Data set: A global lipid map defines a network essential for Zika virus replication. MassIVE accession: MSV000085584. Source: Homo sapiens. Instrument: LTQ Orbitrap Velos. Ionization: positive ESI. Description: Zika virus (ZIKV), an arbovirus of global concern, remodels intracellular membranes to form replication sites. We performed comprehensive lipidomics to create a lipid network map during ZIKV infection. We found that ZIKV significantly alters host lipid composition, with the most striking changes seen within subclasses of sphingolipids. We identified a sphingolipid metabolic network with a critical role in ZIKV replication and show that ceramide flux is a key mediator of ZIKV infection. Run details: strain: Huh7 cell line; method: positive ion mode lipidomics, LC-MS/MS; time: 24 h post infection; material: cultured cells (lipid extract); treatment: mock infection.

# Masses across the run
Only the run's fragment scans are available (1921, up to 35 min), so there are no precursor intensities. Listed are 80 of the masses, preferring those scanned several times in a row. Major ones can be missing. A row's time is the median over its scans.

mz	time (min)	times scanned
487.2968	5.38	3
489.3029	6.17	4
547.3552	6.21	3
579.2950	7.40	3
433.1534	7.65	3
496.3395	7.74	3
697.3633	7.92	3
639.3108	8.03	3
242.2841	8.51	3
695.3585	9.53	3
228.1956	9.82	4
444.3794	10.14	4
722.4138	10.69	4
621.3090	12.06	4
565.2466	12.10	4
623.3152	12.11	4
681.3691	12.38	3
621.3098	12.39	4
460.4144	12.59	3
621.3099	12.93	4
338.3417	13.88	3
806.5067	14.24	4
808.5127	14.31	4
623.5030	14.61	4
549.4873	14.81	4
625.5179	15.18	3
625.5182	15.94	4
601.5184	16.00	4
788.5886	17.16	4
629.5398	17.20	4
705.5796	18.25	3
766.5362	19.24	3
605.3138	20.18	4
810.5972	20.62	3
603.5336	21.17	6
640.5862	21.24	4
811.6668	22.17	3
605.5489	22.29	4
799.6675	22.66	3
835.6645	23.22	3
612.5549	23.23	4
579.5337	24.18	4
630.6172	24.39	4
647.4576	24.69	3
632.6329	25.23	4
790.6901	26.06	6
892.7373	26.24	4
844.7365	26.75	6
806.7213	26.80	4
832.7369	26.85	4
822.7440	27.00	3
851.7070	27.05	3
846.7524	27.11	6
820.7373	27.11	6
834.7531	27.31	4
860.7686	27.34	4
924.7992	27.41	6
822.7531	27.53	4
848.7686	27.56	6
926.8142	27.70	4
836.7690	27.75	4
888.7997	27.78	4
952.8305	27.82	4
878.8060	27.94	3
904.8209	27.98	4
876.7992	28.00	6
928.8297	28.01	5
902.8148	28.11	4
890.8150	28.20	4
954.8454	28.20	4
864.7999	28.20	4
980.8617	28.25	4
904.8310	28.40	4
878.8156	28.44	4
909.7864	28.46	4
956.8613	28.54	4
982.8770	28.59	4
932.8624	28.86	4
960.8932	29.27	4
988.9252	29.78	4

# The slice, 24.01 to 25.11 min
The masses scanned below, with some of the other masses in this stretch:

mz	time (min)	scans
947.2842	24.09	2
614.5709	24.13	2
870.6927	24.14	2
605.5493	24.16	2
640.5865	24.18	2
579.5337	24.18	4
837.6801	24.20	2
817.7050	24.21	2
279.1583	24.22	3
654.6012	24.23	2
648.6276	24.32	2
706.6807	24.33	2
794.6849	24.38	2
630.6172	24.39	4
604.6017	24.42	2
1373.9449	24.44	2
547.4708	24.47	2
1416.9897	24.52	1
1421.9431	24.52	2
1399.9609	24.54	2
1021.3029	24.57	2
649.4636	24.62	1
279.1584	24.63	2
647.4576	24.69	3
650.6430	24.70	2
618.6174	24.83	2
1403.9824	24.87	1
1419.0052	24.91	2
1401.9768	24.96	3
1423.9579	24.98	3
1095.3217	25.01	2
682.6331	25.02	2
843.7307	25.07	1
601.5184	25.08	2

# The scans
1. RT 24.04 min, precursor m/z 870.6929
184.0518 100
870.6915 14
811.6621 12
A weak lead: PC 42:2, C50H97NO8P, [M]+. Estimated probability 0.61.

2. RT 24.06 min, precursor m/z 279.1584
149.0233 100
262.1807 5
Likely formula C16H22O4 ([M+H]+, ion C16H23O4+). Estimated probability 0.98. Likely class: Benzene and substituted derivatives.

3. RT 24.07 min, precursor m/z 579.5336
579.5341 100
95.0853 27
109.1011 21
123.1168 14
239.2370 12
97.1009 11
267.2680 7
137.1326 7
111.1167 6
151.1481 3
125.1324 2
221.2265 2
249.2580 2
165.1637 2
Fragment formulas: 267.2680 C18H35O+, 239.2370 C16H31O+, 123.1168 C9H15+, 109.1011 C8H13+, 97.1009 C7H13+, 95.0853 C7H11+. Ion formula C37H71O4+; adduct and structure open. Estimated probability 1.00. Likely class: Glycerolipids.

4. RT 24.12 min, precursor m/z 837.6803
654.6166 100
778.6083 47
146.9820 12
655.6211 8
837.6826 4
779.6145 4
Precursor loses C3H9N to 778.6083. Assigned ions: 778.6083 C44H86NNaO6P+, 146.9820 C2H5NaO4P+. Likely the lipid SM 42:1;O2 (C47H95N2O6P, [M+Na]+). Estimated probability 0.82.

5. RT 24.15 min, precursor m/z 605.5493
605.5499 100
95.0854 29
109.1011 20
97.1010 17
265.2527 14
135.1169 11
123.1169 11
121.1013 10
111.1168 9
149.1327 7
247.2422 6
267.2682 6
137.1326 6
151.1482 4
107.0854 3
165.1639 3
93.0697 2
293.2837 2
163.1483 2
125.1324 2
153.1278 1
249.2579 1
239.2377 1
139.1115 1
Fragments: 265.2527 C18H33O+, 109.1011 C8H13+, 97.1010 C7H13+, 95.0854 C7H11+. Ion formula C39H73O4+; adduct and structure open. Estimated probability 1.00.

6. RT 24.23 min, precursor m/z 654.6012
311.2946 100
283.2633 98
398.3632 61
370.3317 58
Fragment formulas: 398.3632 C24H48NO3+, 311.2946 C20H39O2+, 283.2633 C18H35O2+. Best ion formula, uncertain: C40H80NO5+. Estimated probability 0.74.

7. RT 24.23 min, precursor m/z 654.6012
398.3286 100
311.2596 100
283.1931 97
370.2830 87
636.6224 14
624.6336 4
Best ion formula, uncertain: C40H80NO5+.

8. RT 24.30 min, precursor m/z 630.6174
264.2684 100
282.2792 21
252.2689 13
Fragments: 282.2792 C18H36NO+, 264.2684 C18H34N+, 252.2689 C17H34N+. Ion formula C42H80NO2+; adduct and structure open. Estimated probability 1.00. Likely class: Sphingolipids.

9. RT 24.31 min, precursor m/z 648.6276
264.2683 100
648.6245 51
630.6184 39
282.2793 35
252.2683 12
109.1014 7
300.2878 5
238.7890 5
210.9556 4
Assigned product ions: 630.6184 C42H80NO2+, 282.2793 C18H36NO+, 264.2683 C18H34N+, 252.2683 C17H34N+, 109.1014 C8H13+. Lipid: Cer 18:1;O2/24:1 (C42H81NO3, [M+H]+).

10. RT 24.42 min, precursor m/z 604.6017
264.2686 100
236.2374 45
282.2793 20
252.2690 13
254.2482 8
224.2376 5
Assigned product ions: 282.2793 C18H36NO+, 264.2686 C18H34N+, 252.2690 C17H34N+, 236.2374 C16H30N+. ceramide; Cer 40:1;O2; C40H79NO3; [M+H-H2O]+. Only the total of carbons and double bonds is known.

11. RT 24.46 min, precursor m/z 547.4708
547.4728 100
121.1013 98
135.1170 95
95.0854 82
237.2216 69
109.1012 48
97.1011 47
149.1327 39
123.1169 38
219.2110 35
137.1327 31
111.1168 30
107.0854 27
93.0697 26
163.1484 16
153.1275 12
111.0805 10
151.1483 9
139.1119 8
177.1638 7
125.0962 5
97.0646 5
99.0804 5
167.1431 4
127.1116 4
Assigned ions: 135.1170 C10H15+, 121.1013 C9H13+, 95.0854 C7H11+. Ion formula C35H63O4+; adduct and structure open. Estimated probability 0.97. Likely class: Glycerolipids.

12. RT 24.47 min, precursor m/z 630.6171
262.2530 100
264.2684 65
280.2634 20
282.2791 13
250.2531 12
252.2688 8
Fragment formulas: 282.2791 C18H36NO+, 280.2634 C18H34NO+, 264.2684 C18H34N+, 262.2530 C18H32N+. Cer 42:2;O2, C42H81NO3, [M+H-H2O]+; ceramide by its class-specific fragments.

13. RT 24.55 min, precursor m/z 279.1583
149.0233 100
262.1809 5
Likely formula C16H22O4 ([M+H]+, ion C16H23O4+). Estimated probability 0.93. Likely class: Benzene and substituted derivatives.
Ranked candidates for C16H22O4 [M+H]+:
Dibutyl phthalate, CCCCOC(=O)c1ccccc1C(=O)OCCCC (0.23)
Diisobutyl phthalate, CC(C)COC(=O)c1ccccc1C(=O)OCC(C)C (0.07)
Octyl hydrogen phthalate, CCCCCCCCOC(=O)c1ccccc1C(=O)O (0.05)
not listed (0.65)

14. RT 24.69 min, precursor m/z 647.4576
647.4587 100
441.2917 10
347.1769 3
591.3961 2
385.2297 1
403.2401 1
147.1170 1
Fragments: 591.3961 C38H56O3P+, 403.2401 C24H36O3P+, 347.1769 C20H28O3P+. Likely formula C42H63O3P ([M+H]+, ion C42H64O3P+). Estimated probability 0.96. Likely class: Benzene and substituted derivatives.
Ranked candidates for C42H63O3P [M+H]+:
Irgafos 168, CC(C)(C)c1ccc(OP(Oc2ccc(C(C)(C)C)cc2C(C)(C)C)Oc2ccc(C(C)(C)C)cc2C(C)(C)C)c(C(C)(C)C)c1 (0.42)
tris(3,5-ditert-butylphenyl) phosphite, CC(C)(C)c1cc(OP(Oc2cc(C(C)(C)C)cc(C(C)(C)C)c2)Oc2cc(C(C)(C)C)cc(C(C)(C)C)c2)cc(C(C)(C)C)c1 (0.03)
not listed (0.55)

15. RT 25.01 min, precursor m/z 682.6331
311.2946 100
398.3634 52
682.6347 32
Assigned product ions: 398.3634 C24H48NO3+, 311.2946 C20H39O2+. [M+H]+ of C42H83NO5; probably CCCCCCCCCCCCCCCCCC(=O)OCCN(CCO)CCOC(=O)CCCCCCCCCCCCCCCCC or a near isomer. Estimated probability 0.74.

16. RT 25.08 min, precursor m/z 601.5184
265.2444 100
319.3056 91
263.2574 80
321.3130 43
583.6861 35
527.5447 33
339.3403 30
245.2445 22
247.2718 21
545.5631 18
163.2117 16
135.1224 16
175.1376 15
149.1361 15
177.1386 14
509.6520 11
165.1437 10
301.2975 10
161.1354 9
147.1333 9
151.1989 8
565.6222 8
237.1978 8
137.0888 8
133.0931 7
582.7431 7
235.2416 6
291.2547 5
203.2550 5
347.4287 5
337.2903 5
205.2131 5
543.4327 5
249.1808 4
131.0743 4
Best ion formula, uncertain: C39H69O4+. This scan alone may not settle the call. Much of the strong signal is not assigned to this ion.

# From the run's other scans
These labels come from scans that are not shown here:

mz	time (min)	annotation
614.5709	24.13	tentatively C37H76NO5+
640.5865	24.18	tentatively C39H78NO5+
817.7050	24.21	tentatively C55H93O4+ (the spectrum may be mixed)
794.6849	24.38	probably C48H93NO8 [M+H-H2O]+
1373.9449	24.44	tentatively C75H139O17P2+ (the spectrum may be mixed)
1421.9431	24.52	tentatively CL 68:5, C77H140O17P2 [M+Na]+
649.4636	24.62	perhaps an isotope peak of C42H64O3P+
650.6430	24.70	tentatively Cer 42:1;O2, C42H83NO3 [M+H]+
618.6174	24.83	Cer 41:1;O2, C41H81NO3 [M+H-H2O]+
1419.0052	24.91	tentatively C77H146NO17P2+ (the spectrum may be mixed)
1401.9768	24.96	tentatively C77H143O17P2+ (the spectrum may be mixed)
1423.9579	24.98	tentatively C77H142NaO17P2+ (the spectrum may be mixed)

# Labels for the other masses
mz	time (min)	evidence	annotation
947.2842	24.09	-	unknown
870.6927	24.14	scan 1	tentatively PC 42:2, C50H97NO8P [M]+
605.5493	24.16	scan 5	C39H73O4+
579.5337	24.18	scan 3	C37H71O4+
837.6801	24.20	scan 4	likely SM 42:1;O2, C47H95N2O6P [M+Na]+
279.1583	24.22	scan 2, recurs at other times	probably C16H22O4 [M+H]+ (perhaps background, or a peak's tail)
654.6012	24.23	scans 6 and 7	tentatively C40H80NO5+
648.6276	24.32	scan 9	Cer 18:1;O2/24:1, C42H81NO3 [M+H]+
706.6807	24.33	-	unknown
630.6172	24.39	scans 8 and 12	Cer 42:2;O2, C42H81NO3 [M+H-H2O]+
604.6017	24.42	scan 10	Cer 40:1;O2, C40H79NO3 [M+H-H2O]+
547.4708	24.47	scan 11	C35H63O4+
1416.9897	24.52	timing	probably [M+NH4]+ of the molecule that gives 1421.9431 (tentatively CL 68:5)
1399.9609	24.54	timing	probably [M+H]+ of the molecule that gives 1421.9431 (tentatively CL 68:5)
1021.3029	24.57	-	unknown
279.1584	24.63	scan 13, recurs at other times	probably C16H22O4 [M+H]+ (perhaps background, or a peak's tail)
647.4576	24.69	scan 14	probably C42H63O3P [M+H]+
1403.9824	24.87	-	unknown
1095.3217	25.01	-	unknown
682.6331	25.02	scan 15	likely CCCCCCCCCCCCCCCCCC(=O)OCCN(CCO)CCOC(=O)CCCCCCCCCCCCCCCCC or an isomer, C42H83NO5 [M+H]+, usually a lab contaminant
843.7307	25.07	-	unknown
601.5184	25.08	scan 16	tentatively C39H69O4+ (the spectrum may be mixed)

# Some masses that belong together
- At 24.52 min, 3 masses probably come from one molecule, tentatively CL 68:5 (C77H140O17P2): 1421.9431 [M+Na]+, 1399.9609 [M+H]+ and 1416.9897 [M+NH4]+.